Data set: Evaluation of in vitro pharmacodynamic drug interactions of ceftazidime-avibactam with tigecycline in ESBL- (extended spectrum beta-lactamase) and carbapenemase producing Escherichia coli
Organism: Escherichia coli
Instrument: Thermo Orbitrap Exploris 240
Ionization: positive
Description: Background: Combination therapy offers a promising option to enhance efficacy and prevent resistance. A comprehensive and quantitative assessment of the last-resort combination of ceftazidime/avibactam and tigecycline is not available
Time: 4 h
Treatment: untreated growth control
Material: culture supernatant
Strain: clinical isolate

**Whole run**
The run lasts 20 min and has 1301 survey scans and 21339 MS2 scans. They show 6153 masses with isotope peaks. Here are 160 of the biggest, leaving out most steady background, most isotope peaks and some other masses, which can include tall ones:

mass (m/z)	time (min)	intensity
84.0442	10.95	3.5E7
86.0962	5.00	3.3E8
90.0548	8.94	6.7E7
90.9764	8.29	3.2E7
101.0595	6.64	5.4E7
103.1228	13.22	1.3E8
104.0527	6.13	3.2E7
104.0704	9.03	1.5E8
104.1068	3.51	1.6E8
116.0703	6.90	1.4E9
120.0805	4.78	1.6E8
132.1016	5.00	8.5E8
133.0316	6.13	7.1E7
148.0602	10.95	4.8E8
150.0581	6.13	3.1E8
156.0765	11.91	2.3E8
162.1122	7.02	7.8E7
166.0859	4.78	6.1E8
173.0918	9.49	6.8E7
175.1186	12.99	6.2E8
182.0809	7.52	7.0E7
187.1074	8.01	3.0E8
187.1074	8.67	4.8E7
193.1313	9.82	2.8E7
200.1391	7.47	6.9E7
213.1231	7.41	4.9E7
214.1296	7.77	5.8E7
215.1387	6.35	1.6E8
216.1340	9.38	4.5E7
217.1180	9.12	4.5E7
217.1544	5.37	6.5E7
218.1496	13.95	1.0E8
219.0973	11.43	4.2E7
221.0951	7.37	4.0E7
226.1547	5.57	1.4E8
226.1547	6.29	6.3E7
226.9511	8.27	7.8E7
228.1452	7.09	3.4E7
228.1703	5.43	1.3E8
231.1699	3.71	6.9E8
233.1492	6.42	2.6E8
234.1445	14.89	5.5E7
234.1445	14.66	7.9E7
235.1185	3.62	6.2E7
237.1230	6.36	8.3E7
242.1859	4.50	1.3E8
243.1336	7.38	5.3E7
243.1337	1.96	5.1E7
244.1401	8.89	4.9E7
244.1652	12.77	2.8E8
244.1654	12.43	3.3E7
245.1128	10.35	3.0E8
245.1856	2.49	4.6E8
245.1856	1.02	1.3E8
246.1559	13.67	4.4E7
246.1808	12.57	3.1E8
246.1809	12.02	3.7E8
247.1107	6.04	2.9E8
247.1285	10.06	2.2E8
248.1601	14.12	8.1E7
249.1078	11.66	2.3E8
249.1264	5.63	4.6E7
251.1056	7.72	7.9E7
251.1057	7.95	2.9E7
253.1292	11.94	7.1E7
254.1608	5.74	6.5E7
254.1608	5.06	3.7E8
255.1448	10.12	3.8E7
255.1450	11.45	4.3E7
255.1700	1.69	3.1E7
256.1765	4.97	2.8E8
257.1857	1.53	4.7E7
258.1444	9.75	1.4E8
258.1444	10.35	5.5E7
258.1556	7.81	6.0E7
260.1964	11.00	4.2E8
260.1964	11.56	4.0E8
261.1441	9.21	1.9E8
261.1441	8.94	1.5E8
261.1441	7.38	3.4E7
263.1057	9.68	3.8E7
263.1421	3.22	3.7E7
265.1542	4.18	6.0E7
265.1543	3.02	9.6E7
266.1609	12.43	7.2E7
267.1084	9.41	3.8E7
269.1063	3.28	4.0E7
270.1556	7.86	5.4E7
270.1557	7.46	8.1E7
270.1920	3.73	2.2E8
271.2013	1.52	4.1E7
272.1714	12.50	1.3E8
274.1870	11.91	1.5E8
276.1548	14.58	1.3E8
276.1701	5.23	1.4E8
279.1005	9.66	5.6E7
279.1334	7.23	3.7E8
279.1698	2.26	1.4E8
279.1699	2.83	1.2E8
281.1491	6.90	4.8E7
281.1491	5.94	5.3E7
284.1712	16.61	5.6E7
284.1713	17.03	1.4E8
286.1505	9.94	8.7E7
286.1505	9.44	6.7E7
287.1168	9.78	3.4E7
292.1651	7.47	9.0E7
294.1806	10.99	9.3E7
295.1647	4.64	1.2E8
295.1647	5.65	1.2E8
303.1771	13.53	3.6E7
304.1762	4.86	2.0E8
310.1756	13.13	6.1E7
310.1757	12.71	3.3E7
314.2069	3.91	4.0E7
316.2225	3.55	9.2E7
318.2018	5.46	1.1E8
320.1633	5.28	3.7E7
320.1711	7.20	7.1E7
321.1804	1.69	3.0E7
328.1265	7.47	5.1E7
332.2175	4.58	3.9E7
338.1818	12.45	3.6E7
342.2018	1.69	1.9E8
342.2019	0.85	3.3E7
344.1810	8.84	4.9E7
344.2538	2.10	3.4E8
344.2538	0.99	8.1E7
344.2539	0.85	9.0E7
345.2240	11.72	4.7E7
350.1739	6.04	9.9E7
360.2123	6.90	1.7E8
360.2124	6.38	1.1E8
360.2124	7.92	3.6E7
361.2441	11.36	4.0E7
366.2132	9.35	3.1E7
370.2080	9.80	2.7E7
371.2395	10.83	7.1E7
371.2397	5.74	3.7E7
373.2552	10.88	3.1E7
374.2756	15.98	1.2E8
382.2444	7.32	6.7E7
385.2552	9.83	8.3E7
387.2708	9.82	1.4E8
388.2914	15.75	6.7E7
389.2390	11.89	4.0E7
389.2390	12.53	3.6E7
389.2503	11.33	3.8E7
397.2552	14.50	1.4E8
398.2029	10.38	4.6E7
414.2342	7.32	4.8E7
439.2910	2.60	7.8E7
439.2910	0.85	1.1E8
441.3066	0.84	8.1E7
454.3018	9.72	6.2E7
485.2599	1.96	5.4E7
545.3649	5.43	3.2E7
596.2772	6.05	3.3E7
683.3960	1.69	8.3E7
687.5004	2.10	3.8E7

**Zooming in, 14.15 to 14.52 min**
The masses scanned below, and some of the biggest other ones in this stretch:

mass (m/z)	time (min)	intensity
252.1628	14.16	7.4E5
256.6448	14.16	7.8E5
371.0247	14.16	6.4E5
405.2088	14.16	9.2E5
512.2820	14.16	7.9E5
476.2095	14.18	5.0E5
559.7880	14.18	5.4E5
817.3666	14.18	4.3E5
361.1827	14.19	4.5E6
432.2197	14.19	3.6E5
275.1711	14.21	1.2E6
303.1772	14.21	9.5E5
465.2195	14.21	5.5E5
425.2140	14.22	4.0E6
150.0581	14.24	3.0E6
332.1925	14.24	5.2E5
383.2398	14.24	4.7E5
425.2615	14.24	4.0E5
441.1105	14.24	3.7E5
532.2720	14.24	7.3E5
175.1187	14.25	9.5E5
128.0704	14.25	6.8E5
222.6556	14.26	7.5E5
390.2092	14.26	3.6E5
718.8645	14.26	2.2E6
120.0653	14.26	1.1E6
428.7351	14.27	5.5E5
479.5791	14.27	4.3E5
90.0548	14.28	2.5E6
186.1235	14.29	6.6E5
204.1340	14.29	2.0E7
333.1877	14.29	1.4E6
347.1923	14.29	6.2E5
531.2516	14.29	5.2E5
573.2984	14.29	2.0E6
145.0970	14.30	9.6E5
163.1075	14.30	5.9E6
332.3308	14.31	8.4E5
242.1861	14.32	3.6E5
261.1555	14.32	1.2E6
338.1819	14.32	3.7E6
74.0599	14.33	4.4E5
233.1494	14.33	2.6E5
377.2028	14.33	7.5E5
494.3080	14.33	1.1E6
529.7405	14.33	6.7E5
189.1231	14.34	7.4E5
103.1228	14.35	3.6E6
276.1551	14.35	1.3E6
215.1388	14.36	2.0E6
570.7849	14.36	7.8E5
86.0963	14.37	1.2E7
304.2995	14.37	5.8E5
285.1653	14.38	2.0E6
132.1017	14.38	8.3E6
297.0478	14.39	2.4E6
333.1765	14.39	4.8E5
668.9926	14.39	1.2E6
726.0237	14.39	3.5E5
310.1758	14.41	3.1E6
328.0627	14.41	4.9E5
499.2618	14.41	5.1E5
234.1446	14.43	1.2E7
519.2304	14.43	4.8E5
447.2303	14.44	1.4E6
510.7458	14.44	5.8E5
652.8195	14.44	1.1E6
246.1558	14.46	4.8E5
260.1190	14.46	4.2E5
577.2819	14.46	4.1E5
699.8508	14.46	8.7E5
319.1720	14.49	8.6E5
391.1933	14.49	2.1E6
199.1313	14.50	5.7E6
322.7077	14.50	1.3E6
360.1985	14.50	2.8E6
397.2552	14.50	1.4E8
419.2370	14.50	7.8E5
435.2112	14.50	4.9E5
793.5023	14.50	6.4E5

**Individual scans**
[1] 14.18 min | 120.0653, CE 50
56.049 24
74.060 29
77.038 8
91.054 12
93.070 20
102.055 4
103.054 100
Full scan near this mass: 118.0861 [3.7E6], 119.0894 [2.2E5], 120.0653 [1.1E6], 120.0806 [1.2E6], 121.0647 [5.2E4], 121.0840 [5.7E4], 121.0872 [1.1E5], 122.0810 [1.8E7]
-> The ion is C4H10NO3+. The spectrum may be mixed.

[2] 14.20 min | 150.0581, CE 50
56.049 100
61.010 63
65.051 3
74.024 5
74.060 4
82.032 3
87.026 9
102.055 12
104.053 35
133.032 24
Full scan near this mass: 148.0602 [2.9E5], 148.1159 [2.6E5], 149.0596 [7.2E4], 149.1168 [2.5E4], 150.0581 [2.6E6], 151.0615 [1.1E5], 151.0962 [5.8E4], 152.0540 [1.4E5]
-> Neutral formula C5H11NO2S ([M+H]+); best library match Methionine, SMILES CSCCC(N)C(=O)O. Belongs to Carboxylic acids and derivatives.
Fragment ions:
- m/z 56.049 C3H6N+ (loss of C2H6O2S)
- m/z 61.010 C2H5S+ (loss of C3H7NO2)
- m/z 74.024 C2H4NO2+ (loss of C3H8S)
- m/z 74.060 C3H8NO+ (loss of C2H4OS)
- m/z 87.026 C4H7S+ (loss of CH5NO2)
- m/z 102.055 C4H8NO2+ (loss of CH4S)
- m/z 104.053 C4H10NS+ (loss of CH2O2)
- m/z 133.032 C5H9O2S+ (loss of NH3)

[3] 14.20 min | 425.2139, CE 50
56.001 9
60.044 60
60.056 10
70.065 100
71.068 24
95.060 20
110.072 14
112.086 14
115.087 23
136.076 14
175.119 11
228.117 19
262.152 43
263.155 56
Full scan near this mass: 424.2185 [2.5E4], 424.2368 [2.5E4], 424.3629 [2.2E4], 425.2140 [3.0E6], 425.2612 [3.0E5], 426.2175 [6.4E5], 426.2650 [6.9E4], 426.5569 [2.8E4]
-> Tentatively Ser-Arg-Tyr, NC(N)=NCCCC(NC(=O)C(N)CO)C(=O)NC(Cc1ccc(O)cc1)C(=O)O or a related isomer (C18H28N6O6, [M+H]+). Class: Polypeptides.
Possible structures for C18H28N6O6 [M+H]+ (probability):
- Ser-Arg-Tyr, NC(N)=NCCCC(NC(=O)C(N)CO)C(=O)NC(Cc1ccc(O)cc1)C(=O)O: 0.41
- something else: 0.59
Fragment ions:
- m/z 60.044 C2H6NO+
- m/z 70.065 C4H8N+
- m/z 95.060 C5H7N2+
- m/z 110.072 C5H8N3+
- m/z 112.086 C5H10N3+
- m/z 115.087 C5H11N2O+
- m/z 136.076 C8H10NO+
- m/z 175.119 C6H15N4O2+
- m/z 262.152 C9H20N5O4+

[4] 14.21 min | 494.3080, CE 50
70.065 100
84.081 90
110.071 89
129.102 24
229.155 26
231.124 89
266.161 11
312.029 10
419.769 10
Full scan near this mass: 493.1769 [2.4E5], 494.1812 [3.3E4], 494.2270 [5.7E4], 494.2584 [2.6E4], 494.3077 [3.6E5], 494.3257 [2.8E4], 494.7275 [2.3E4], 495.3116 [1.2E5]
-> C23H40N7O5+; most likely C23H39N7O5 as [M+H]+. No structure assigned. Class: Polypeptides.
Possible structures for C23H39N7O5 [M+H]+ (probability):
- CCC(C)C(NC(=O)C1CCCN1C(=O)C(Cc1cnc[nH]1)NC(=O)C(N)CCCCN)C(=O)O (in silico): 0.06
- CC(C)CC(NC(=O)C1CCCN1C(=O)C(Cc1cnc[nH]1)NC(=O)C(N)CCCCN)C(=O)O (in silico): 0.06
- something else: 0.88
Fragment ions:
- m/z 70.065 C4H8N+
- m/z 84.081 C5H10N+
- m/z 110.071 C5H8N3+
- m/z 129.102 C6H13N2O+
- m/z 229.155 C11H21N2O3+
- m/z 231.124 C12H15N4O+
- m/z 266.161 C12H20N5O2+

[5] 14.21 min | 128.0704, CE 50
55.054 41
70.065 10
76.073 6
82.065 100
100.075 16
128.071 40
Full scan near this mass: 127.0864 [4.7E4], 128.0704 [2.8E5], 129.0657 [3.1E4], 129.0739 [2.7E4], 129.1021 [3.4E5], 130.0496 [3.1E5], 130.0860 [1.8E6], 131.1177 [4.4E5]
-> The ion is C6H10NO2+.
Possible structures (probability):
- O=C(O)C1=NCCCC1 as [M+H]+: 0.16
- Isoguvacine, O=C(O)C1=CCNCC1 as [M+H]+: 0.07
- O=C(O)C1CCC(O)CN1 as [M+H-H2O]+: 0.04
- 4-Methylene-proline, C=C1CNC(C(=O)O)C1 as [M+H]+: 0.04
- something else: 0.69
Fragment ions:
- m/z 55.054 C4H7+ (loss of C2H3NO2)
- m/z 70.065 C4H8N+ (loss of C2H2O2)
- m/z 82.065 C5H8N+ (loss of CH2O2)
- m/z 100.075 C5H10NO+ (loss of CO)
- m/z 128.071 precursor

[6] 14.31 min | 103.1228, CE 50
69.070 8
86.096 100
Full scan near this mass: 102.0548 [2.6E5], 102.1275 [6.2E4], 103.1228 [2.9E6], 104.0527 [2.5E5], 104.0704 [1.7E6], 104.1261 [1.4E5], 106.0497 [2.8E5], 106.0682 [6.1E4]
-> Best structure, with high confidence: Cadaverine, NCCCCCN (C5H14N2, [M+H]+). Class: Organonitrogen compounds.
Possible structures for C5H14N2 [M+H]+ (probability):
- Cadaverine, NCCCCCN: 0.91
- something else: 0.09
Fragment ions:
- m/z 86.096 C5H12N+ (loss of NH3)

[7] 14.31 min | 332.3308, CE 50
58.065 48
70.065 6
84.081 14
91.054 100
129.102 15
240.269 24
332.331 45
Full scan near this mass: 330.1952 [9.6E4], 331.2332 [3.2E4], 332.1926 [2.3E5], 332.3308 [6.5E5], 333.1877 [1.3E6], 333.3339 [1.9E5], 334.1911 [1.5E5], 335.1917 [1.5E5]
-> The ion is C23H42N+. Class: Benzene and substituted derivatives.
Fragment ions:
- m/z 58.065 C3H8N+
- m/z 70.065 C4H8N+
- m/z 84.081 C5H10N+
- m/z 91.054 C7H7+
- m/z 240.269 C16H34N+ (loss of C7H8)
- m/z 332.331 precursor

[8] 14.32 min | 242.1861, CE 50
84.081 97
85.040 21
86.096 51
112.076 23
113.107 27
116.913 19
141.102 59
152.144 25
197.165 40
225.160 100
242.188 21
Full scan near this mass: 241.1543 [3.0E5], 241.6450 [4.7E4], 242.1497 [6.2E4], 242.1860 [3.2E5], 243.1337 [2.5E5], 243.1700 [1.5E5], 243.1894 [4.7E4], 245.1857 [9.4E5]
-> C12H24N3O2+; most likely C12H23N3O2 as [M+H]+. No structure assigned.
Possible structures for C12H23N3O2 [M+H]+ (probability):
- 3-(4-aminobutyl)-6-(2-methylpropyl)piperazine-2,5-dione, CC(C)CC1NC(=O)C(CCCCN)NC1=O: 0.34
- 3-(4-aminobutyl)-6-[(2S)-butan-2-yl]piperazine-2,5-dione, CCC(C)C1NC(=O)C(CCCCN)NC1=O (in silico): 0.12
- something else: 0.54
Fragment ions:
- m/z 84.081 C5H10N+
- m/z 85.040 C3H5N2O+
- m/z 86.096 C5H12N+
- m/z 112.076 C6H10NO+
- m/z 113.107 C6H13N2+
- m/z 141.102 C7H13N2O+
- m/z 152.144 C10H18N+ (loss of C2H6N2O2)
- m/z 197.165 C11H21N2O+ (loss of CH3NO)
- m/z 225.160 C12H21N2O2+ (loss of NH3)
- m/z 242.188 precursor

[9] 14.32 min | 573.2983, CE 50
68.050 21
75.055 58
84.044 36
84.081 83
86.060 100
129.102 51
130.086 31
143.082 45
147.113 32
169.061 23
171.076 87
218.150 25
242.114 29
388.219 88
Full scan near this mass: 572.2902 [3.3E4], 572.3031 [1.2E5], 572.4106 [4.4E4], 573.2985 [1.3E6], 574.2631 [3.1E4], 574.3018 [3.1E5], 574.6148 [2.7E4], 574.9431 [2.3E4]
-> C23H41N8O9+; most likely C23H40N8O9 as [M+H]+. No structure assigned. Class: Carboxylic acids and derivatives.
Possible structures for C23H40N8O9 [M+H]+ (probability):
- CC(NC(=O)CNC(=O)C1CC(O)CN1C(=O)C(CCC(N)=O)NC(=O)CN)C(=O)NC(CCCCN)C(=O)O (in silico): 0.19
- something else: 0.81
Fragment ions:
- m/z 68.050 C4H6N+
- m/z 75.055 C2H7N2O+
- m/z 84.044 C4H6NO+
- m/z 84.081 C5H10N+
- m/z 86.060 C4H8NO+
- m/z 129.102 C6H13N2O+
- m/z 130.086 C6H12NO2+
- m/z 143.082 C6H11N2O2+
- m/z 147.113 C6H15N2O2+
- m/z 169.061 C7H9N2O3+
- m/z 171.076 C7H11N2O3+
- m/z 218.150 C9H20N3O3+
- m/z 388.219 C16H30N5O6+

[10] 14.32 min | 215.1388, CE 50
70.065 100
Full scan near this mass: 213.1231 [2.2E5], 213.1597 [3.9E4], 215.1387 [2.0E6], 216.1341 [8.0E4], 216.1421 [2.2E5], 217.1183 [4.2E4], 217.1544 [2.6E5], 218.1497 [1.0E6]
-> The ion is C10H19N2O3+. Class: Carboxylic acids and derivatives. May be an in-source fragment.
Fragment ions:
- m/z 70.065 C4H8N+

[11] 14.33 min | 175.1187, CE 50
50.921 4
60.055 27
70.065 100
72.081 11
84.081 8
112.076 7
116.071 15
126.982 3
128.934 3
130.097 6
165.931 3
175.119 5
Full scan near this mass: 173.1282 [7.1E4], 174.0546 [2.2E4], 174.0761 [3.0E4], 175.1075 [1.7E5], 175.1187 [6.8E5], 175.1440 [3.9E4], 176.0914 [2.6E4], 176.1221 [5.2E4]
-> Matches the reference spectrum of Arginine. Formula C6H14N4O2, ion [M+H]+, structure N=C(N)NCCCC(N)C(=O)O. Belongs to Carboxylic acids and derivatives.
Fragment ions:
- m/z 70.065 C4H8N+
- m/z 72.081 C4H10N+
- m/z 116.071 C5H10NO2+ (loss of CH5N3)
- m/z 130.097 C5H12N3O+ (loss of CH3NO)
- m/z 175.119 precursor

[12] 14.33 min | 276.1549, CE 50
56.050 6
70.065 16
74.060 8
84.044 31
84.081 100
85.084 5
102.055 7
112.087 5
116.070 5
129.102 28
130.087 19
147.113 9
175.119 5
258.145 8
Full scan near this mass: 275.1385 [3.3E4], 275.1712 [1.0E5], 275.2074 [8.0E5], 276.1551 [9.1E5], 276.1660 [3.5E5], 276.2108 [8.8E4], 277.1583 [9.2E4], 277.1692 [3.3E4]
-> C11H22N3O5+; most likely C11H21N3O5 as [M+H]+. No structure assigned. Class: Carboxylic acids and derivatives.
Possible structures for C11H21N3O5 [M+H]+ (probability):
- H-Glu-Lys-OH, NCCCCC(NC(=O)C(N)CCC(=O)O)C(=O)O: 0.44
- gamma-Glutamyllysine, NCCCCC(NC(=O)CCC(N)C(=O)O)C(=O)O: 0.20
- lysylglutamic acid, NCCCCC(N)C(=O)NC(CCC(=O)O)C(=O)O: 0.11
- something else: 0.25
Fragment ions:
- m/z 56.050 C3H6N+
- m/z 70.065 C4H8N+
- m/z 74.060 C3H8NO+
- m/z 84.044 C4H6NO+
- m/z 84.081 C5H10N+
- m/z 102.055 C4H8NO2+
- m/z 112.087 C5H10N3+
- m/z 116.070 C5H10NO2+
- m/z 129.102 C6H13N2O+
- m/z 130.087 C6H12NO2+
- m/z 147.113 C6H15N2O2+
- m/z 258.145 C11H20N3O4+ (loss of H2O)

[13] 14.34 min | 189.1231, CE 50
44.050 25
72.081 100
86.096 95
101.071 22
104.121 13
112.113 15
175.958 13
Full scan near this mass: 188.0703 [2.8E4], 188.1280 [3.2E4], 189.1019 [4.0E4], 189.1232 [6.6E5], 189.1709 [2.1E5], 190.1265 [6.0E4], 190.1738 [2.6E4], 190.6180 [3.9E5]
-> The ion is C8H17N2O3+. Class: Carboxylic acids and derivatives.
Fragment ions:
- m/z 44.050 C2H6N+
- m/z 72.081 C4H10N+
- m/z 86.096 C5H12N+
- m/z 101.071 C4H9N2O+ (loss of C4H8O2)
- m/z 112.113 C7H14N+ (loss of CH3NO3)

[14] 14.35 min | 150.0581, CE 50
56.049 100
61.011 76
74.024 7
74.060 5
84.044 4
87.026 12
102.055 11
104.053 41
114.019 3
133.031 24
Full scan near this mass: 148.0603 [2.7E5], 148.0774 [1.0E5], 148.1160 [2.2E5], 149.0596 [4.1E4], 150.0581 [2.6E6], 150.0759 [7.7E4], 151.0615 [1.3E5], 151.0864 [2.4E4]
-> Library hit: Methionine; C5H11NO2S; [M+H]+; CSCCC(N)C(=O)O. Class: Organic acids and derivatives > Carboxylic acids and derivatives.
Fragment ions:
- m/z 56.049 C3H6N+ (loss of C2H6O2S)
- m/z 61.011 C2H5S+ (loss of C3H7NO2)
- m/z 74.024 C2H4NO2+ (loss of C3H8S)
- m/z 74.060 C3H8NO+ (loss of C2H4OS)
- m/z 84.044 C4H6NO+
- m/z 87.026 C4H7S+ (loss of CH5NO2)
- m/z 102.055 C4H8NO2+ (loss of CH4S)
- m/z 104.053 C4H10NS+ (loss of CH2O2)
- m/z 133.031 C5H9O2S+ (loss of NH3)

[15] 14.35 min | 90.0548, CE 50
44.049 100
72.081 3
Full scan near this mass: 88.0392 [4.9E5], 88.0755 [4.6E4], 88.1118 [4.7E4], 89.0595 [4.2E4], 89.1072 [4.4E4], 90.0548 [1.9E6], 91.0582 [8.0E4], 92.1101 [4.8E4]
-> C3H8NO2+; most likely C3H7NO2 as [M+H]+. No structure assigned. Class: Carboxylic acids and derivatives.
Possible structures for C3H7NO2 [M+H]+ (probability):
- Alanine, CC(N)C(=O)O: 0.28
- Sarcosine, CNCC(=O)O: 0.15
- something else: 0.57
Fragment ions:
- m/z 44.049 C2H6N+ (loss of CH2O2)

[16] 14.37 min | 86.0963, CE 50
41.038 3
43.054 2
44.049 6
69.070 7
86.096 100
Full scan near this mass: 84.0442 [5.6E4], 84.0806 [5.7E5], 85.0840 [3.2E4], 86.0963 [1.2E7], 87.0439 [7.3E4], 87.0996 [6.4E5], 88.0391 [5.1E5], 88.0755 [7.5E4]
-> The ion is C5H12N+. May be an in-source fragment.
Fragment ions:
- m/z 41.038 C3H5+ (loss of C2H7N)
- m/z 43.054 C3H7+ (loss of C2H5N)
- m/z 44.049 C2H6N+ (loss of C3H6)
- m/z 69.070 C5H9+ (loss of NH3)
- m/z 86.096 precursor

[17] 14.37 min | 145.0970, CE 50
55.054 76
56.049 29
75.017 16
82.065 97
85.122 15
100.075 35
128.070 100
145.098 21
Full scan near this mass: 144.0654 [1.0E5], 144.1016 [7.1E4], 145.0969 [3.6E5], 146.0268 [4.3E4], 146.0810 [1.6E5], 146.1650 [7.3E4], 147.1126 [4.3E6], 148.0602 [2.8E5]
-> The ion is C6H13N2O2+. Class: Carboxylic acids and derivatives.
Possible structures (probability):
- 6-aminopiperidine-2-carboxylic acid, NC1CCCC(C(=O)O)N1 as [M+H]+: 0.36
- 5-hydroxylysine, NCC(O)CCC(N)C(=O)O as [M+H-H2O]+: 0.18
- 5-(aminomethyl)pyrrolidine-2-carboxylic acid, NCC1CCC(C(=O)O)N1 as [M+H]+: 0.05
- something else: 0.41
Fragment ions:
- m/z 55.054 C4H7+ (loss of C2H6N2O2)
- m/z 56.049 C3H6N+ (loss of C3H7NO2)
- m/z 82.065 C5H8N+ (loss of CH5NO2)
- m/z 100.075 C5H10NO+ (loss of CH3NO)
- m/z 128.070 C6H10NO2+ (loss of NH3)
- m/z 145.098 precursor

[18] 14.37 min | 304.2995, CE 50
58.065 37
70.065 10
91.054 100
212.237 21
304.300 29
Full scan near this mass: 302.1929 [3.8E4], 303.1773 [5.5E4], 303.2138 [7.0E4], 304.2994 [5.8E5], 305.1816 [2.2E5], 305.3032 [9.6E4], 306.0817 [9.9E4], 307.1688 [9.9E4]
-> Benzododecinium, CCCCCCCCCCCC[N+](C)(C)Cc1ccccc1 or a close isomer (C21H38N, [M]+). Class: Benzene and substituted derivatives.
Fragment ions:
- m/z 58.065 C3H8N+
- m/z 70.065 C4H8N+
- m/z 91.054 C7H7+
- m/z 212.237 C14H30N+ (loss of C7H8)
- m/z 304.300 precursor

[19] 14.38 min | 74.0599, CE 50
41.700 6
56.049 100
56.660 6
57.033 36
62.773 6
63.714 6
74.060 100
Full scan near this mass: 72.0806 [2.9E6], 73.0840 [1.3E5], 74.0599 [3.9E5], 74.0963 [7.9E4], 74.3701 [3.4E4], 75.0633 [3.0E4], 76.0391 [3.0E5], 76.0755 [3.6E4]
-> C3H8NO+; most likely C3H7NO as [M+H]+. No structure assigned.
Possible structures for C3H7NO [M+H]+ (probability):
- Aminoacetone, CC(=O)CN: 0.25
- Propanamide, CCC(N)=O: 0.04
- 3-Aminopropanal, NCCC=O: 0.03
- something else: 0.68
Fragment ions:
- m/z 56.049 C3H6N+ (loss of H2O)
- m/z 57.033 C3H5O+ (loss of NH3)
- m/z 74.060 precursor

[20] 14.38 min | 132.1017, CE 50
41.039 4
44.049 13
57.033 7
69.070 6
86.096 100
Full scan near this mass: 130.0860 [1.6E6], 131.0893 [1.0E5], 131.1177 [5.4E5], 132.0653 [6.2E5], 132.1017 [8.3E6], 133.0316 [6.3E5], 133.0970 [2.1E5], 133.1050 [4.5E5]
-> [M+H]+ of C6H13NO2. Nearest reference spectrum Leucine, CC(C)CC(N)C(=O)O; the fit is partial, so an isomer is as likely. Alternative with the same formula: Norleucine (CCCCC(N)C(=O)O). (Carboxylic acids and derivatives).
Fragment ions:
- m/z 41.039 C3H5+ (loss of C3H9NO2)
- m/z 44.049 C2H6N+ (loss of C4H8O2)
- m/z 69.070 C5H9+ (loss of CH5NO2)
- m/z 86.096 C5H12N+ (loss of CH2O2)

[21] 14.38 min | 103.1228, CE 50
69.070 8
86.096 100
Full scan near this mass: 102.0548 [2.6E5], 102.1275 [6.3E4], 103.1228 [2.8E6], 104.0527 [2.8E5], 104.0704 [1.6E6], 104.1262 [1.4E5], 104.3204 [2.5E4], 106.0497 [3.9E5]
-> Best structure, with high confidence: Cadaverine, NCCCCCN (C5H14N2, [M+H]+). Class: Organonitrogen compounds.
Possible structures for C5H14N2 [M+H]+ (probability):
- Cadaverine, NCCCCCN: 0.91
- something else: 0.09
Fragment ions:
- m/z 86.096 C5H12N+ (loss of NH3)

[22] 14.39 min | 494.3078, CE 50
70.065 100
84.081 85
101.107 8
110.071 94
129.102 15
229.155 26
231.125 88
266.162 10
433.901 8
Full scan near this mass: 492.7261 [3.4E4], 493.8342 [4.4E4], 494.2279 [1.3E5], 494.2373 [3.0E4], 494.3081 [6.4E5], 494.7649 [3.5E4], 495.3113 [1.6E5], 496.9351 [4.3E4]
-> C23H40N7O5+; most likely C23H39N7O5 as [M+H]+. No structure assigned. Class: Polypeptides.
Possible structures for C23H39N7O5 [M+H]+ (probability):
- CCC(C)C(NC(=O)C1CCCN1C(=O)C(Cc1cnc[nH]1)NC(=O)C(N)CCCCN)C(=O)O (in silico): 0.06
- CC(C)CC(NC(=O)C1CCCN1C(=O)C(Cc1cnc[nH]1)NC(=O)C(N)CCCCN)C(=O)O (in silico): 0.06
- something else: 0.88
Fragment ions:
- m/z 70.065 C4H8N+
- m/z 84.081 C5H10N+
- m/z 101.107 C5H13N2+
- m/z 110.071 C5H8N3+
- m/z 129.102 C6H13N2O+
- m/z 229.155 C11H21N2O3+
- m/z 231.125 C14H17NO2+•
- m/z 266.162 C14H22N2O3+•

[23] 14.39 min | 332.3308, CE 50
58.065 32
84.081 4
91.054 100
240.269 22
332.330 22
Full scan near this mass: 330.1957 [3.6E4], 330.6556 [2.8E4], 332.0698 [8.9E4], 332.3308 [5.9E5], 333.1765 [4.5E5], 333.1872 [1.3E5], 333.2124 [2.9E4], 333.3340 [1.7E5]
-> Benzyl-dimethyl-tetradecylammonium, CCCCCCCCCCCCCC[N+](C)(C)Cc1ccccc1 or a close isomer (C23H42N, [M]+). Class: Benzene and substituted derivatives.
Fragment ions:
- m/z 58.065 C3H8N+
- m/z 84.081 C5H10N+
- m/z 91.054 C7H7+
- m/z 240.269 C16H34N+ (loss of C7H8)
- m/z 332.330 precursor

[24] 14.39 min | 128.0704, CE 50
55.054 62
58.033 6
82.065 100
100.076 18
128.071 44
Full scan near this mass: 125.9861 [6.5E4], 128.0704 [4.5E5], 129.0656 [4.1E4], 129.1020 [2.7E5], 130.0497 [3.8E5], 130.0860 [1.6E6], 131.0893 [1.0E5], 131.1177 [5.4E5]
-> The ion is C6H10NO2+.
Possible structures (probability):
- O=C(O)C1=NCCCC1 as [M+H]+: 0.16
- Isoguvacine, O=C(O)C1=CCNCC1 as [M+H]+: 0.07
- O=C(O)C1CCC(O)CN1 as [M+H-H2O]+: 0.04
- 4-Methylene-proline, C=C1CNC(C(=O)O)C1 as [M+H]+: 0.04
- something else: 0.69
Fragment ions:
- m/z 55.054 C4H7+ (loss of C2H3NO2)
- m/z 82.065 C5H8N+ (loss of CH2O2)
- m/z 100.076 C5H10NO+ (loss of CO)
- m/z 128.071 precursor

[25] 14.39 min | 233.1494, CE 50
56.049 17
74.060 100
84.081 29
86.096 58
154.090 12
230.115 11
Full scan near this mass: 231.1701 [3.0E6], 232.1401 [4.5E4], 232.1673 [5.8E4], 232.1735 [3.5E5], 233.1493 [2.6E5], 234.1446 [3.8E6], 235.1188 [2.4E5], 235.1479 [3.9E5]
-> C10H21N2O4+; most likely C10H20N2O4 as [M+H]+. No structure assigned. Class: Carboxylic acids and derivatives.
Possible structures for C10H20N2O4 [M+H]+ (probability):
- Threonylleucine, CC(C)CC(NC(=O)C(N)C(C)O)C(=O)O: 0.11
- Thr-Ile, CCC(C)C(NC(=O)C(N)C(C)O)C(=O)O: 0.05
- something else: 0.84
Fragment ions:
- m/z 56.049 C3H6N+
- m/z 74.060 C3H8NO+
- m/z 84.081 C5H10N+
- m/z 86.096 C5H12N+

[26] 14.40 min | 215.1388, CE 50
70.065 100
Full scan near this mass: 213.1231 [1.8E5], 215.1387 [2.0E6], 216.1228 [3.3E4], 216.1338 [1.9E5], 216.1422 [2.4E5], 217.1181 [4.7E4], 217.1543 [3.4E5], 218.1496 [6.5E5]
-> The ion is C10H19N2O3+. Class: Carboxylic acids and derivatives. May be an in-source fragment.
Fragment ions:
- m/z 70.065 C4H8N+

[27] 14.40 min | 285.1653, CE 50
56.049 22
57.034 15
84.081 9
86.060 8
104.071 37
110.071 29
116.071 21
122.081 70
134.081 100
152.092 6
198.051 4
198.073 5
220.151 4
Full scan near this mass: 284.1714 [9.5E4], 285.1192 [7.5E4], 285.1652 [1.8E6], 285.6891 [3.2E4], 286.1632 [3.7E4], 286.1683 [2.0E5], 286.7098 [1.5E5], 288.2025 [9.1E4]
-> C10H25N2O7+; most likely C10H24N2O7 as [M+H]+. No structure assigned.
Possible structures for C10H24N2O7 [M+H]+ (probability):
- OCC(CO)(CO)NCOCNC(CO)(CO)CO (in silico): 0.13
- something else: 0.87
Fragment ions:
- m/z 56.049 C3H6N+
- m/z 57.034 C3H5O+
- m/z 84.081 C5H10N+
- m/z 86.060 C4H8NO+
- m/z 104.071 C4H10NO2+
- m/z 116.071 C5H10NO2+
- m/z 122.081 C4H12NO3+
- m/z 134.081 C5H12NO3+
- m/z 152.092 C5H14NO4+

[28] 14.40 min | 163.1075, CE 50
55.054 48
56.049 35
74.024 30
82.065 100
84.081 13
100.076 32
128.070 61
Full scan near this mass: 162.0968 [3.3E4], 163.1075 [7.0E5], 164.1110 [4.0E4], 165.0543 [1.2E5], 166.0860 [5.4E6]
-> Level 2: 5-hydroxylysine | C6H14N2O3 | [M+H]+ | C(=O)(O)C(N)CCC(O)CN. Class: Organic acids and derivatives / Carboxylic acids and derivatives.
Fragment ions:
- m/z 55.054 C4H7+
- m/z 56.049 C3H6N+
- m/z 74.024 C2H4NO2+ (loss of C4H11NO)
- m/z 82.065 C5H8N+
- m/z 84.081 C5H10N+ (loss of CH5NO3)
- m/z 100.076 C5H10NO+ (loss of CH5NO2)
- m/z 128.070 C6H10NO2+ (loss of H2O + NH3)

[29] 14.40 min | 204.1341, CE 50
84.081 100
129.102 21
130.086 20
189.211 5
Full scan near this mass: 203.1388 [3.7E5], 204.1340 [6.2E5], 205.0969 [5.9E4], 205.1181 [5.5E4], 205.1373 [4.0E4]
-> C8H18N3O3+; most likely C8H17N3O3 as [M+H]+. No structure assigned. Class: Carboxylic acids and derivatives.
Possible structures for C8H17N3O3 [M+H]+ (probability):
- GK dipeptide, NCCCCC(NC(=O)CN)C(=O)O: 0.51
- lysylglycine, NCCCCC(N)C(=O)NCC(=O)O: 0.10
- something else: 0.39
Fragment ions:
- m/z 84.081 C5H10N+
- m/z 129.102 C6H13N2O+ (loss of C2H5NO2)
- m/z 130.086 C6H12NO2+ (loss of C2H6N2O)

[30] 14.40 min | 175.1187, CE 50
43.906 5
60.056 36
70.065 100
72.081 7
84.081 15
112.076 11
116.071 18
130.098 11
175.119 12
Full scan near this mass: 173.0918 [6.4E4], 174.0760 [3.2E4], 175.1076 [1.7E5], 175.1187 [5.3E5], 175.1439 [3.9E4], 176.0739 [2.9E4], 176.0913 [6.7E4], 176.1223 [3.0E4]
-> Putatively Arginine (C6H14N4O2, [M+H]+): N=C(N)NCCCC(N)C(=O)O. Belongs to Organic acids and derivatives > Carboxylic acids and derivatives.
Fragment ions:
- m/z 70.065 C4H8N+
- m/z 72.081 C4H10N+
- m/z 116.071 C5H10NO2+ (loss of CH5N3)
- m/z 130.098 C5H12N3O+ (loss of CH3NO)
- m/z 175.119 precursor

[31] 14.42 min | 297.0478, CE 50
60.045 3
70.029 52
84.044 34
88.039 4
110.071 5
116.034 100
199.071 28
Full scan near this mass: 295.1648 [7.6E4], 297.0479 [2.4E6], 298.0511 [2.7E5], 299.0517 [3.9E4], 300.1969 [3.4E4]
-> Tentative composition C8H14N2O8P+.
Possible structures for C8H13N2O8P [M+H]+ (probability):
- O=C1CCC(C(=O)NC(COP(=O)(O)O)C(=O)O)N1 (in silico): 0.16
- something else: 0.84
Fragment ions:
- m/z 70.029 C3H4NO+
- m/z 84.044 C4H6NO+
- m/z 88.039 C3H6NO2+
- m/z 116.034 C4H6NO3+
- m/z 199.071 C8H11N2O4+ (loss of H3PO4)

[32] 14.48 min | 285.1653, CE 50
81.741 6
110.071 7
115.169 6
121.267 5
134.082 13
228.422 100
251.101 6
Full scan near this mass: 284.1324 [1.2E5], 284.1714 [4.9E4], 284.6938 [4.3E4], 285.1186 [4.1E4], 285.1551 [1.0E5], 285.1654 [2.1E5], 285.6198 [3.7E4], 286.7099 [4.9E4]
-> Tentative composition C10H25N2O7+. This scan alone may not settle the call. Some main peaks are unassigned, so the spectrum may be mixed. The spectrum may be mixed.

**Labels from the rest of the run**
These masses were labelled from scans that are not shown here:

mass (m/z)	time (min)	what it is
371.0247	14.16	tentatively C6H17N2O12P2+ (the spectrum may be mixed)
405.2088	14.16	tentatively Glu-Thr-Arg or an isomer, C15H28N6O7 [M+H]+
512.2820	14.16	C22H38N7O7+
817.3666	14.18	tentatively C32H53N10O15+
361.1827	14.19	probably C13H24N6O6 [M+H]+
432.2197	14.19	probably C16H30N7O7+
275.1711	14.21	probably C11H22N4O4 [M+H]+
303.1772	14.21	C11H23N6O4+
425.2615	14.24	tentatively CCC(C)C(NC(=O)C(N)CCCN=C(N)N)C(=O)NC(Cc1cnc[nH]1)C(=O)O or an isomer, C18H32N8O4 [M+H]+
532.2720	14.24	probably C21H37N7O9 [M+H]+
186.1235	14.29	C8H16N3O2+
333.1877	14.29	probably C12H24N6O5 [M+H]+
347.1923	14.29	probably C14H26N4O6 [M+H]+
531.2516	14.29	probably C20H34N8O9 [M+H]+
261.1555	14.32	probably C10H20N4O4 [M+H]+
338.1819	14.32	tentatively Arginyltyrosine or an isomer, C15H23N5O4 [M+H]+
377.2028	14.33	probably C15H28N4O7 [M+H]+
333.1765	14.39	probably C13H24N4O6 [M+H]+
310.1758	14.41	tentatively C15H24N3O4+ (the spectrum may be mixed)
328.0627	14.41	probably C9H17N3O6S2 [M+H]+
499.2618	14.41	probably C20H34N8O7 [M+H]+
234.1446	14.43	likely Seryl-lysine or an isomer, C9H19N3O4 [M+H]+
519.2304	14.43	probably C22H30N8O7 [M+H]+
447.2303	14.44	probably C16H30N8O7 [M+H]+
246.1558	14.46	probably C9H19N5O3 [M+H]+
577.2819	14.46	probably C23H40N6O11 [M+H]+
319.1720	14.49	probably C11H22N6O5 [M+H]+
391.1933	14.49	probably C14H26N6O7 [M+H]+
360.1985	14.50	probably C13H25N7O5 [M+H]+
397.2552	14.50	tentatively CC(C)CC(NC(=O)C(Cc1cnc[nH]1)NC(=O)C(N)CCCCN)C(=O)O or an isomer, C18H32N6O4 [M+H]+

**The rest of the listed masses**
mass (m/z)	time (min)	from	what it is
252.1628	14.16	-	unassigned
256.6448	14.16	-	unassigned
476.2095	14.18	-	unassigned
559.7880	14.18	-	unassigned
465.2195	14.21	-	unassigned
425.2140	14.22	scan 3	tentatively Ser-Arg-Tyr or an isomer, C18H28N6O6 [M+H]+
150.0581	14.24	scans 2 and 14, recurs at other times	putatively Methionine, C5H11NO2S [M+H]+ (perhaps background, or a peak's tail)
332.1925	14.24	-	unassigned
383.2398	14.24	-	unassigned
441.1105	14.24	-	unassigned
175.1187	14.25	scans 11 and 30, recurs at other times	putatively Arginine, C6H14N4O2 [M+H]+ (perhaps background, or a peak's tail)
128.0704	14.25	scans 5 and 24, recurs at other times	C6H10NO2+ (perhaps background, or a peak's tail)
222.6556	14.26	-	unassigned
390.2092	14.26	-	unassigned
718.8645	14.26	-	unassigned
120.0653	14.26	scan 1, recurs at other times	probably C4H10NO3+ (the spectrum may be mixed) (perhaps background, or a peak's tail)
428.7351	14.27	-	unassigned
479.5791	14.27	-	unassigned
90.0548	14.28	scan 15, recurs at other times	probably C3H7NO2 [M+H]+ (perhaps background, or a peak's tail)
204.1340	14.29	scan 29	probably C8H17N3O3 [M+H]+
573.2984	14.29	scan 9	probably C23H40N8O9 [M+H]+
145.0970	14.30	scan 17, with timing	probably [M+H-H2O]+ of the molecule that gives 163.1075 (putatively 5-hydroxylysine)
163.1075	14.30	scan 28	putatively 5-hydroxylysine, C6H14N2O3 [M+H]+
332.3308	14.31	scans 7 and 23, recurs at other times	Benzyl-dimethyl-tetradecylammonium or an isomer, C23H42N [M]+, usually a lab contaminant (perhaps background, or a peak's tail)
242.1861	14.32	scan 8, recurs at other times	probably C12H23N3O2 [M+H]+ (perhaps background, or a peak's tail)
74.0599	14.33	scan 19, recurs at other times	probably C3H7NO [M+H]+ (perhaps background, or a peak's tail)
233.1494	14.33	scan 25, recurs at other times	probably C10H20N2O4 [M+H]+ (perhaps background, or a peak's tail)
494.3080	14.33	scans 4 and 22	probably C23H39N7O5 [M+H]+
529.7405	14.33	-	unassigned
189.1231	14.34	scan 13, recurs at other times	C8H17N2O3+ (perhaps background, or a peak's tail)
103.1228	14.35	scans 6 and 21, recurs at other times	Cadaverine, C5H14N2 [M+H]+ (perhaps background, or a peak's tail)
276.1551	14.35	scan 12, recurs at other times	probably C11H21N3O5 [M+H]+ (perhaps background, or a peak's tail)
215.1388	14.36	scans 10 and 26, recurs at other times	C10H19N2O3+ (perhaps background, or a peak's tail)
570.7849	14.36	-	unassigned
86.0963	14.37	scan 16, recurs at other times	C5H12N+ (perhaps background, or a peak's tail)
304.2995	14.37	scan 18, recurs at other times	Benzododecinium or an isomer, C21H38N [M]+, usually a lab contaminant (perhaps background, or a peak's tail)
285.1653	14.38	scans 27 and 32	probably C10H24N2O7 [M+H]+
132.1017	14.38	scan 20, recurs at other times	tentatively Leucine or an isomer, C6H13NO2 [M+H]+ (perhaps background, or a peak's tail)
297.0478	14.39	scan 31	tentatively C8H14N2O8P+
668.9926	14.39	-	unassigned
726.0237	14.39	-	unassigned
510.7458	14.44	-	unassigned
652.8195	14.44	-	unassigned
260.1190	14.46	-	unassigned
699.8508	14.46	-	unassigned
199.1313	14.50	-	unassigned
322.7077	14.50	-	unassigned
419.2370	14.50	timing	probably [M+Na]+ of the molecule that gives 397.2552 (C18H32N6O4)
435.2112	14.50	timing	probably [M+K]+ of the molecule that gives 397.2552 (C18H32N6O4)
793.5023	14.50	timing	probably [2M+H]+ of the molecule that gives 397.2552 (C18H32N6O4)

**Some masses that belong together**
- At 14.30 min, 2 masses probably come from one molecule, putatively 5-hydroxylysine (C6H14N2O3): 163.1075 [M+H]+ and 145.0970 [M+H-H2O]+.
- At 14.50 min, 4 masses probably come from one molecule, tentatively CC(C)CC(NC(=O)C(Cc1cnc[nH]1)NC(=O)C(N)CCCCN)C(=O)O or an isomer (C18H32N6O4): 397.2552 [M+H]+, 419.2370 [M+Na]+, 435.2112 [M+K]+ and 793.5023 [2M+H]+.